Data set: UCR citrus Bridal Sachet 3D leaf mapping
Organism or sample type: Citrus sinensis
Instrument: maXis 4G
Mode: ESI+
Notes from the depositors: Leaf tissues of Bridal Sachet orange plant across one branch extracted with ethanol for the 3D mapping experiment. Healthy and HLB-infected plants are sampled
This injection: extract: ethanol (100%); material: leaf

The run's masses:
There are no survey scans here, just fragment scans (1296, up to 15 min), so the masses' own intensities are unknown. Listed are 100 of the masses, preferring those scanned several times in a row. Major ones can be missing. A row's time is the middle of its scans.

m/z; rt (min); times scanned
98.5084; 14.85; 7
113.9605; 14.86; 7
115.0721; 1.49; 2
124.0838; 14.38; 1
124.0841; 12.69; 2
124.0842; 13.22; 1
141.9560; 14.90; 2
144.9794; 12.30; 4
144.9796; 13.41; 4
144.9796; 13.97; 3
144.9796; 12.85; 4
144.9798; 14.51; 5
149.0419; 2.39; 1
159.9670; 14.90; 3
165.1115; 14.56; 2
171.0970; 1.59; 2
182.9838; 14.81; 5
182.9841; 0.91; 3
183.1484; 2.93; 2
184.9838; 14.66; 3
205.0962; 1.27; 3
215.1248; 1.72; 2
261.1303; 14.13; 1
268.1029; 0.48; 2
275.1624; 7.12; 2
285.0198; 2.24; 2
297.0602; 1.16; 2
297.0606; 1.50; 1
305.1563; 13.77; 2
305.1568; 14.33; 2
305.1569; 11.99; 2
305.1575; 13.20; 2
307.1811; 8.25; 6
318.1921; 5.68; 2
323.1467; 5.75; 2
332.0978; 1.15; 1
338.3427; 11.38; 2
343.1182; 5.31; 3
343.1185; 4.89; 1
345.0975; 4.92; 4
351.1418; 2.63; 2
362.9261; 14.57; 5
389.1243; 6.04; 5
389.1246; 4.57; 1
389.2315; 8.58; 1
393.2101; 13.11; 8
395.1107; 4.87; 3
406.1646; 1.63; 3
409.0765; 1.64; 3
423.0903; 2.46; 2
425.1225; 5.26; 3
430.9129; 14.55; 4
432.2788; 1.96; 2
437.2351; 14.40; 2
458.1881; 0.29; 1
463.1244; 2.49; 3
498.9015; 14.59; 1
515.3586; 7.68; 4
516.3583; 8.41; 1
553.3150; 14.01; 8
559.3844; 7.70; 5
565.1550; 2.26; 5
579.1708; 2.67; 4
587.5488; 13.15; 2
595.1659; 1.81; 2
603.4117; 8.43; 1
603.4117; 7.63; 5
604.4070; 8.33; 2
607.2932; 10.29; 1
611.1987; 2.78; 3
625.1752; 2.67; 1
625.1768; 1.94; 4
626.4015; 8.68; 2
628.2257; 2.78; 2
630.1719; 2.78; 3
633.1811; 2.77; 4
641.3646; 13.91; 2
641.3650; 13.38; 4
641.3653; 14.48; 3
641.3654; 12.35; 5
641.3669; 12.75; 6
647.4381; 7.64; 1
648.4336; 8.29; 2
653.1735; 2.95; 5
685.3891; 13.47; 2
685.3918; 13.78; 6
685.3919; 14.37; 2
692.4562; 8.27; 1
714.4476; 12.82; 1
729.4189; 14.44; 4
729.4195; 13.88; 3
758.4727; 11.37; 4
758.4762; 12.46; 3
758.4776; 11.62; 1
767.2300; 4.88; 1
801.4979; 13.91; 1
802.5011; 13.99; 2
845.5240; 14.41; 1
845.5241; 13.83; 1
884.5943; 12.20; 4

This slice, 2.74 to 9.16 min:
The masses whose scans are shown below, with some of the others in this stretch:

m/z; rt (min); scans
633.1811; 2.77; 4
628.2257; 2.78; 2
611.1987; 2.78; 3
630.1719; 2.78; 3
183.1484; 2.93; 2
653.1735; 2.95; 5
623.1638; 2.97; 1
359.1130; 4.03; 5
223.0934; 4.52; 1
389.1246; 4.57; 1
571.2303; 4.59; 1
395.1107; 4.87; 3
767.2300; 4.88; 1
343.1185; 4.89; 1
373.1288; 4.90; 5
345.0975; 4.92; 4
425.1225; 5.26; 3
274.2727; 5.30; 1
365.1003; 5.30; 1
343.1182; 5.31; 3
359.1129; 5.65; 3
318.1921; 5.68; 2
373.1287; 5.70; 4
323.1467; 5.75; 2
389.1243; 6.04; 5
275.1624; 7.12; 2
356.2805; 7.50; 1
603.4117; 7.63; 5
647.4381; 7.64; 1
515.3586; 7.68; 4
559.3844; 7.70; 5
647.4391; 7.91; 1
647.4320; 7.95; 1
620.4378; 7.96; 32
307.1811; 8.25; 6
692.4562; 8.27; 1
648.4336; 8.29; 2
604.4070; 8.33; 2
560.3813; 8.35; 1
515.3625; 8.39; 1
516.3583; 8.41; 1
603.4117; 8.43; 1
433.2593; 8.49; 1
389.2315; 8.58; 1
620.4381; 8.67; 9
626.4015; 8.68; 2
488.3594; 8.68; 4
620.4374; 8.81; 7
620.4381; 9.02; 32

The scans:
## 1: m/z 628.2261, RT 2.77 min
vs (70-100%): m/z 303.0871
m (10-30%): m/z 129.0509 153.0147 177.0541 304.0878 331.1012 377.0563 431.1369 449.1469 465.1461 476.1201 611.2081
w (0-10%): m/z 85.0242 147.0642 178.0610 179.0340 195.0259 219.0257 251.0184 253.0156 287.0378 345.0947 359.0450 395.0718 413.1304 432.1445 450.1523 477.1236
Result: [M+NH4]+ of C28H34O15: Hesperidin, COc1ccc(C2CC(=O)c3c(O)cc(OC4OC(COC5OC(C)C(O)C(O)C5O)C(O)C(O)C4O)cc3O2)cc1O, or an isomer much like it.
Possible structures for C28H34O15 [M+NH4]+ (probability): 35% Hesperidin, COc1ccc(C2CC(=O)c3c(O)cc(OC4OC(COC5OC(C)C(O)C(O)C5O)C(O)C(O)C4O)cc3O2)cc1O | 11% Neohesperidin, COc1ccc(C2CC(=O)c3c(O)cc(OC4OC(CO)C(O)C(O)C4OC4OC(C)C(O)C(O)C4O)cc3O2)cc1O | 4% Clematin, COc1cc(C2CC(=O)c3c(O)cc(OC4OC(COC5OC(C)C(O)C(O)C5O)C(O)C(O)C4O)cc3O2)ccc1O | 50% none of these
Fragment ions: 431.1369: C15H27O14+ | 377.0563: C10H17O15+ | 359.0450: C10H15O14+ | 345.0947: C18H17O7+ | 331.1012: C14H19O9+ | 303.0871: C16H15O6+ | 287.0378: C11H11O9+ | 251.0184: C11H7O7+ | 179.0340: C9H7O4+ | 177.0541: C10H9O3+ | 147.0642: C6H11O4+

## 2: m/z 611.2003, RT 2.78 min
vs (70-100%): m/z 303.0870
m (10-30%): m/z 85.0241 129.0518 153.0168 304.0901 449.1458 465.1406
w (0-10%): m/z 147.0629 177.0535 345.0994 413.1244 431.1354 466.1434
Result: Appears at about the same time as scan 1, and together they fit one molecule, C28H34O15, as [M+NH4]+ there and [M+H]+ here. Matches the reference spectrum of Hesperidin. Formula C28H34O15, ion [M+H]+, structure COc1ccc(C2CC(=O)c3c(O)cc(OC4OC(COC5OC(C)C(O)C(O)C5O)C(O)C(O)C4O)cc3O2)cc1O. The spectrum does not separate it from Neohesperidin (COc1ccc(C2CC(=O)c3c(O)cc(OC4OC(CO)C(O)C(O)C4OC4OC(C)C(O)C(O)C4O)cc3O2)cc1O).
Fragment ions: 465.1406: C22H25O11+ | 345.0994: C11H21O12+ | 303.0870: C16H15O6+ | 177.0535: C10H9O3+ | 153.0168: C7H5O4+

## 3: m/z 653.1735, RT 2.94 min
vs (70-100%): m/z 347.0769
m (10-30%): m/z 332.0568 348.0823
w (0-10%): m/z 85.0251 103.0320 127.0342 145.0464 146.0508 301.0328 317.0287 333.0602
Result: Composition C29H33O17+; not identified further.
Fragment ions: 347.0769: C17H15O8+ | 317.0287: C15H9O8+ | 301.0328: C15H9O7+

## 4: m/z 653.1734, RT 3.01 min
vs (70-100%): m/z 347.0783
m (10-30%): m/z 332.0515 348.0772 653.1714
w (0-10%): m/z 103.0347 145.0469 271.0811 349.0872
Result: Composition C29H33O17+; not identified further.
Fragment ions: 653.1714: precursor | 347.0783: C10H19O13+ | 271.0811: C12H15O7+

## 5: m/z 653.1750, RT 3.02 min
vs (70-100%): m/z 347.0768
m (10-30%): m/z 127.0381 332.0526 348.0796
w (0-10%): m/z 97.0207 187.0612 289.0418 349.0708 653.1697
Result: Composition C29H33O17+; not identified further.
Fragment ions: 653.1697: precursor | 349.0708: C20H13O6+ | 347.0768: C17H15O8+ | 289.0418: C7H13O12+ | 187.0612: C8H11O5+ | 127.0381: C6H7O3+

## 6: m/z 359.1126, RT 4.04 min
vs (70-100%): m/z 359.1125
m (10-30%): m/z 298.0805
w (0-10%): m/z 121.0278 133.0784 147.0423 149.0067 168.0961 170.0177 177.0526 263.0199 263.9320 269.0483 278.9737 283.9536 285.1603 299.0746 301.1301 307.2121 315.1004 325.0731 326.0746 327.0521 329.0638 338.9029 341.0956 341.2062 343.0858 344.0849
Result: Ion C19H19O7+, likely [M+H]+ of C19H18O7; structure open.
Possible structures for C19H18O7 [M+H]+ (probability): 7% 3'-Hydroxy-4',5',7,8-tetramethoxyflavone, COc1cc(-c2cc(=O)c3ccc(OC)c(OC)c3o2)cc(O)c1OC | 5% Aspergivone B, COc1cc(OC)c2c(=O)c(OC)c(-c3ccccc3O)oc2c1OC | 4% COc1ccc(-c2oc3cc(OC)c(OC)c(O)c3c(=O)c2C)cc1O | 84% none of these
Fragment ions: 359.1125: precursor | 329.0638: C17H13O7+ (C2H6 lost) | 263.0199: C12H7O7+ (C7H12 lost) | 177.0526: C10H9O3+ | 149.0067: C4H5O6+ | 147.0423: C9H7O2+ | 121.0278: C7H5O2+

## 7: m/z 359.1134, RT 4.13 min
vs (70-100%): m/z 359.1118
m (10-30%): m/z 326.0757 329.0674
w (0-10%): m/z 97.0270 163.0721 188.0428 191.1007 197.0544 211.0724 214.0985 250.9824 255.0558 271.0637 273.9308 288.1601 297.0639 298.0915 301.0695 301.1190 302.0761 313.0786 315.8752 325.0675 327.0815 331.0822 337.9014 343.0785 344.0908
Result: Ion C19H19O7+, likely [M+H]+ of C19H18O7; structure open.
Possible structures for C19H18O7 [M+H]+ (probability): 7% COc1ccc(-c2oc3c(C)c(O)cc(O)c3c(=O)c2OC)cc1OC | 7% COc1ccc(-c2oc3cc(OC)c(OC)c(O)c3c(=O)c2C)cc1O | 86% none of these
Fragment ions: 359.1118: precursor | 343.0785: C18H15O7+ (CH4 lost) | 331.0822: C17H15O7+ (C2H4 lost) | 329.0674: C17H13O7+ (C2H6 lost) | 325.0675: C18H13O6+ | 301.0695: C16H13O6+ (C3H6O lost) | 97.0270: C5H5O2+

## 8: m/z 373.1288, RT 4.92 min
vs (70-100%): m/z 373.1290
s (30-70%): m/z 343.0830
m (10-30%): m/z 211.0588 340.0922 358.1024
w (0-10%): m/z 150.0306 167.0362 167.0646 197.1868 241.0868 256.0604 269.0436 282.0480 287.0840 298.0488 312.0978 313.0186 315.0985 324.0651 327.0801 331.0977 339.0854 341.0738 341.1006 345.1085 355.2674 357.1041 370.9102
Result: Ion C20H21O7+, likely [M+H]+ of C20H20O7; structure open.
Fragment ions: 373.1290: precursor | 343.0830: C18H15O7+ (C2H6 lost) | 341.1006: C19H17O6+ (CH4O lost) | 339.0854: C19H15O6+ | 269.0436: C15H9O5+ | 241.0868: C15H13O3+ | 211.0588: C10H11O5+

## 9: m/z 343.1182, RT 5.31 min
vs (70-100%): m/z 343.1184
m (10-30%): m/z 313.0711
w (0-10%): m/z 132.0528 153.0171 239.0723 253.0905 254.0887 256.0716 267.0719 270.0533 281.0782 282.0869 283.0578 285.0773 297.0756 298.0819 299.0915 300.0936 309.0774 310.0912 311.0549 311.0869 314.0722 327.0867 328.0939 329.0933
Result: [M+H]+ of C19H18O6: Scutellarein tetramethyl ether, COc1ccc(-c2cc(=O)c3c(OC)c(OC)c(OC)cc3o2)cc1, or an isomer much like it. Class: Flavonoids.
Possible structures for C19H18O6 [M+H]+ (probability): 40% Scutellarein tetramethyl ether, COc1ccc(-c2cc(=O)c3c(OC)c(OC)c(OC)cc3o2)cc1 | 3% 2-(4-hydroxy-3-methylphenyl)-5,6,7-trimethoxychromen-4-one, COc1cc2oc(-c3ccc(O)c(C)c3)cc(=O)c2c(OC)c1OC | 57% none of these
Fragment ions: 343.1184: precursor | 327.0867: C18H15O6+ (CH4 lost) | 313.0711: C17H13O6+ (C2H6 lost) | 309.0774: C18H13O5+ | 299.0915: C17H15O5+ (C2H4O lost) | 297.0756: C17H13O5+ (C2H6O lost) | 285.0773: C16H13O5+ (C3H6O lost) | 283.0578: C16H11O5+ (C3H8O lost) | 281.0782: C17H13O4+ (C2H6O2 lost) | 153.0171: C7H5O4+

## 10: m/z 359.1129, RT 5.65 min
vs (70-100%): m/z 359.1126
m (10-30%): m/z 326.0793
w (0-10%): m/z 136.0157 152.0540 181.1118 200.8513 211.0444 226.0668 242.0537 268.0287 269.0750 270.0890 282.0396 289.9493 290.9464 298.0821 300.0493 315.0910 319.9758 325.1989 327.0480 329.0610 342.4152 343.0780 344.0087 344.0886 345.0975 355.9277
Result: Ion C19H19O7+, likely [M+H]+ of C19H18O7; structure open. Class: Flavonoids.
Possible structures for C19H18O7 [M+H]+ (probability): 12% COc1cc(OC)c2c(=O)c(O)c(-c3ccc(OC)c(OC)c3)oc2c1 | 5% COc1ccc(-c2oc3cc(OC)c(OC)c(O)c3c(=O)c2C)cc1O | 5% COc1cc(OC)cc(-c2oc3cc(OC)cc(OC)c3c(=O)c2O)c1 | 78% none of these
Fragment ions: 359.1126: precursor | 345.0975: C18H17O7+ (CH2 lost) | 343.0780: C18H15O7+ (CH4 lost)

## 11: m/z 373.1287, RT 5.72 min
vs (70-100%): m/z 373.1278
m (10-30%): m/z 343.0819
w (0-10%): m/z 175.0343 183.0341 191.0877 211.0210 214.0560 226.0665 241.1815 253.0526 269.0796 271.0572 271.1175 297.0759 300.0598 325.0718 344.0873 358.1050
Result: Ion C20H21O7+, likely [M+H]+ of C20H20O7; structure open.
Possible structures for C20H20O7 [M+H]+ (probability): 13% Auranetin, COc1ccc(-c2oc3c(OC)c(OC)c(OC)cc3c(=O)c2OC)cc1 | 13% Tangeritin, COc1ccc(-c2cc(=O)c3c(OC)c(OC)c(OC)c(OC)c3o2)cc1 | 74% none of these
Fragment ions: 373.1278: precursor | 343.0819: C18H15O7+ (C2H6 lost) | 325.0718: C18H13O6+ | 297.0759: C17H13O5+ (C3H8O2 lost) | 271.0572: C15H11O5+ | 269.0796: C16H13O4+ | 211.0210: C9H7O6+

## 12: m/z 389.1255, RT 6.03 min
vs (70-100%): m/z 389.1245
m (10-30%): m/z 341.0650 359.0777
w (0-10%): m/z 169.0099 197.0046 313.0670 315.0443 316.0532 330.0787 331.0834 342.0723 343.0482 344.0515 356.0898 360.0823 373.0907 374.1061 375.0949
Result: [M+H]+ of C20H20O8. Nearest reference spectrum 5-Demethylnobiletin, COc1ccc(-c2cc(=O)c3c(O)c(OC)c(OC)c(OC)c3o2)cc1OC; the fit is partial, so an isomer is as likely.
Fragment ions: 389.1245: precursor | 373.0907: C19H17O8+ (CH4 lost) | 359.0777: C18H15O8+ (C2H6 lost) | 341.0650: C18H13O7+ | 313.0670: C17H13O6+ (C3H8O2 lost)

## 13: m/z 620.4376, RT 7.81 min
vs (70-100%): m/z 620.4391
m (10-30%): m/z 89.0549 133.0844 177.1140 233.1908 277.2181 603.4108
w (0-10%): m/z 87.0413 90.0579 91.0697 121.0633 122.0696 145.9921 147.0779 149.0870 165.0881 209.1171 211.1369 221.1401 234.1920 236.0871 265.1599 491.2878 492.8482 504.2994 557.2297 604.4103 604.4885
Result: Composition C32H62NO10+; not identified further. Class: Benzene and substituted derivatives.
Fragment ions: 620.4391: precursor | 603.4108: C32H59O10+ (NH3 lost) | 491.2878: C24H43O10+ | 265.1599: C19H21O+ | 209.1171: C12H17O3+

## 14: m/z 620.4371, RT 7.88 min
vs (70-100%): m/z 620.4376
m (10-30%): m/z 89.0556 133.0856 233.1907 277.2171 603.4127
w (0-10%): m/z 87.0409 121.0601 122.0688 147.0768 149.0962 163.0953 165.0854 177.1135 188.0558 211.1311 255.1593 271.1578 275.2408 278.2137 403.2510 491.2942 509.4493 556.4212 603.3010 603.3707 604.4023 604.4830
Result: Composition C32H62NO10+; not identified further.
Fragment ions: 620.4376: precursor | 604.4023: C31H58NO10+ (CH4 lost) | 603.4127: C32H59O10+ (NH3 lost) | 556.4212: C31H58NO7+ (CH2O2 + H2O lost) | 277.2171: C18H29O2+ | 255.1593: C14H23O4+ | 211.1311: C12H19O3+ | 188.0558: C7H10NO5+ | 163.0953: C7H15O4+ | 149.0962: C10H13O+

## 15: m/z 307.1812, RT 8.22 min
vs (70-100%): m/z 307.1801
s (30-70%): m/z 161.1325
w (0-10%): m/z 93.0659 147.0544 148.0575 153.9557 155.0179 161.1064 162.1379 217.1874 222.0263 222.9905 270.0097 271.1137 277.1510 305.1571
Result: Composition C20H23N2O+; not identified further.
Fragment ions: 307.1801: precursor | 161.1325: C12H17+ | 161.1064: C10H13N2+ | 147.0544: C8H7N2O+

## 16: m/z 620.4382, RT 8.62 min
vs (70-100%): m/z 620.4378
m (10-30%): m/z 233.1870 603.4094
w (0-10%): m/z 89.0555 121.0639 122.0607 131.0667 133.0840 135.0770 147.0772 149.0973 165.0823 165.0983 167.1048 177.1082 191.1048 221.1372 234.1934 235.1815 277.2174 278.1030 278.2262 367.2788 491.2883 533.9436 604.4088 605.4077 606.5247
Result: Composition C32H62NO10+; not identified further. Class: Benzene and substituted derivatives.
Fragment ions: 620.4378: precursor | 604.4088: C31H58NO10+ (CH4 lost) | 603.4094: C32H59O10+ (NH3 lost) | 278.1030: C14H16NO5+ | 277.2174: C18H29O2+ | 221.1372: C10H21O5+ | 191.1048: C12H15O2+ | 167.1048: C10H15O2+

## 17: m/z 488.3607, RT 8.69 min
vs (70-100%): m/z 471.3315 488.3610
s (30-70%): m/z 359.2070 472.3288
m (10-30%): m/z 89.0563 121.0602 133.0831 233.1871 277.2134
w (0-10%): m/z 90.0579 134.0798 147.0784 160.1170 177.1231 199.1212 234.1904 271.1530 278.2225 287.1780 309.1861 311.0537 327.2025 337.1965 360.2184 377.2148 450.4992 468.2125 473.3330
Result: Composition C26H50NO7+; not identified further.
Fragment ions: 488.3610: precursor | 472.3288: C25H46NO7+ (CH4 lost) | 471.3315: C26H47O7+ (NH3 lost) | 359.2070: C18H31O7+ | 271.1530: C14H23O5+ | 147.0784: C10H11O+

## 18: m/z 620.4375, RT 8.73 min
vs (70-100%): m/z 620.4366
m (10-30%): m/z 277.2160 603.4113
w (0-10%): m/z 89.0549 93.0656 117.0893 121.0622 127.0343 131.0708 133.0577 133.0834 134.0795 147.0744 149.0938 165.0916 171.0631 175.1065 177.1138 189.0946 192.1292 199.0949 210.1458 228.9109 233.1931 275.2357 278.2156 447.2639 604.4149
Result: Composition C32H62NO10+; not identified further.
Fragment ions: 620.4366: precursor | 603.4113: C32H59O10+ (NH3 lost) | 277.2160: C18H29O2+ | 275.2357: C19H31O+ | 199.0949: C10H15O4+ | 171.0631: C8H11O4+ | 131.0708: C6H11O3+ | 117.0893: C6H13O2+

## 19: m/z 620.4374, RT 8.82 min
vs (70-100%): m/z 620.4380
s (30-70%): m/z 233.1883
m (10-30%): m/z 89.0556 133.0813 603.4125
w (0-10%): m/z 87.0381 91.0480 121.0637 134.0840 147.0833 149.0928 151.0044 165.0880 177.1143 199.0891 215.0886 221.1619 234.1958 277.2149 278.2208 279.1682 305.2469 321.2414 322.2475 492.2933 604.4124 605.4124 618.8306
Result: Composition C32H62NO10+; not identified further.
Fragment ions: 620.4380: precursor | 603.4125: C32H59O10+ (NH3 lost) | 321.2414: C20H33O3+ | 305.2469: C20H33O2+ | 277.2149: C18H29O2+ | 215.0886: C10H15O5+

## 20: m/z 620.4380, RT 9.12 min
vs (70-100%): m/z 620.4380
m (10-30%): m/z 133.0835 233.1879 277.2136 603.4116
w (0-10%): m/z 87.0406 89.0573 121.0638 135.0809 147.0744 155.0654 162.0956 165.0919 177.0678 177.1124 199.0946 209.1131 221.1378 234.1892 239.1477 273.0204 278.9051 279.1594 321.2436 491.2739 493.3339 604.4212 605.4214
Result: Composition C32H62NO10+; not identified further. Class: Benzene and substituted derivatives.
Fragment ions: 620.4380: precursor | 603.4116: C32H59O10+ (NH3 lost) | 493.3339: C25H49O9+ | 279.1594: C16H23O4+ | 277.2136: C18H29O2+ | 239.1477: C10H23O6+ | 221.1378: C10H21O5+ | 199.0946: C10H15O4+ | 177.0678: C14H9+ | 135.0809: C9H11O+

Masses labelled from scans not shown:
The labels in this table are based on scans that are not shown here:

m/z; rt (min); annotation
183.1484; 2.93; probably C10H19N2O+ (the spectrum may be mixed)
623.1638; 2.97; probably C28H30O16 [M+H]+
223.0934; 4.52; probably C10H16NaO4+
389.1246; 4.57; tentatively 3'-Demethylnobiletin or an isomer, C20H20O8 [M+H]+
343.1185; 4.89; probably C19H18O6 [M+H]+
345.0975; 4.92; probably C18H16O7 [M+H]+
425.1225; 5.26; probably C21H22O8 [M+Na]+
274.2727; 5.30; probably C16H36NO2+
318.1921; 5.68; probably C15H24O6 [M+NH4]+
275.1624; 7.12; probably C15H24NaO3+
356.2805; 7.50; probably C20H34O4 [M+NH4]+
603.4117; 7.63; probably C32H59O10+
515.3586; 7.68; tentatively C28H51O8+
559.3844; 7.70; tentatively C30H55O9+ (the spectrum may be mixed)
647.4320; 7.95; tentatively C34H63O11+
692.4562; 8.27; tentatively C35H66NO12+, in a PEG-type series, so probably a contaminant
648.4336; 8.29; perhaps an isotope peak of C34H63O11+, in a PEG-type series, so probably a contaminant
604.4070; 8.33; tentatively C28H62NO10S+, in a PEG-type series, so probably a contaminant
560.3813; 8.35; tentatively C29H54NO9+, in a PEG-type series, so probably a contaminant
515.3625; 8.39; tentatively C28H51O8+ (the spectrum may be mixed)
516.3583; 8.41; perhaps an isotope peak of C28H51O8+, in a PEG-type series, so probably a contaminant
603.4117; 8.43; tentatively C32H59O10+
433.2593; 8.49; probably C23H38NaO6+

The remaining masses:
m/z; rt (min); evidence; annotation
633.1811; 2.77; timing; probably [M+Na]+ of the molecule that gives 611.1987 (putatively Hesperidin or an isomer)
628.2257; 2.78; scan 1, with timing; probably [M+NH4]+ of the molecule that gives 611.1987 (putatively Hesperidin or an isomer)
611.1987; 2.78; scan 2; putatively Hesperidin or an isomer, C28H34O15 [M+H]+
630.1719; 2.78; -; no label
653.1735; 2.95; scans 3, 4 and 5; C29H33O17+
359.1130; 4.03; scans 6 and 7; probably C19H18O7 [M+H]+
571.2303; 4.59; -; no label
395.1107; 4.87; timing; probably [M+Na]+ of the molecule that gives 373.1288 (C20H20O7)
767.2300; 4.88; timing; probably [2M+Na]+ of the molecule that gives 373.1288 (C20H20O7)
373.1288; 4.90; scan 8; probably C20H20O7 [M+H]+
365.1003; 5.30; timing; probably [M+Na]+ of the molecule that gives 343.1182 (Scutellarein tetramethyl ether or an isomer)
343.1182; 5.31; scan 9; Scutellarein tetramethyl ether or an isomer, C19H18O6 [M+H]+
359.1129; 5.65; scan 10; probably C19H18O7 [M+H]+
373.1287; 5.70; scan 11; probably C20H20O7 [M+H]+
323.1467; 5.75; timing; probably [M+Na]+ of the molecule that gives 318.1921 (C15H24O6)
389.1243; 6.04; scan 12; tentatively 5-Demethylnobiletin or an isomer, C20H20O8 [M+H]+
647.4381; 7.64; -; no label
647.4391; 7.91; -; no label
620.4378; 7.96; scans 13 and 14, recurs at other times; C32H62NO10+ (perhaps background, or a peak's tail)
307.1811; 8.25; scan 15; C20H23N2O+
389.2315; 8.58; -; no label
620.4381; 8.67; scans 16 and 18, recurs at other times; C32H62NO10+ (perhaps background, or a peak's tail)
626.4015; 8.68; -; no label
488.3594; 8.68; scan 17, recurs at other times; C26H50NO7+ (perhaps background, or a peak's tail)
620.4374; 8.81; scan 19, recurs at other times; C32H62NO10+ (perhaps background, or a peak's tail)
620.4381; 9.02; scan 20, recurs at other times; C32H62NO10+ (perhaps background, or a peak's tail)

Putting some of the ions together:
- At 2.78 min, 3 masses probably come from one molecule, putatively Hesperidin or an isomer (C28H34O15): 611.1987 [M+H]+, 633.1811 [M+Na]+ and 628.2257 [M+NH4]+.
- At 4.90 min, 3 masses probably come from one molecule, C20H20O7: 373.1288 [M+H]+, 395.1107 [M+Na]+ and 767.2300 [2M+Na]+.
- At 5.31 min, 2 masses probably come from one molecule, Scutellarein tetramethyl ether or an isomer (C19H18O6): 343.1182 [M+H]+ and 365.1003 [M+Na]+.
- At 5.68 min, 2 masses probably come from one molecule, C15H24O6: 318.1921 [M+NH4]+ and 323.1467 [M+Na]+.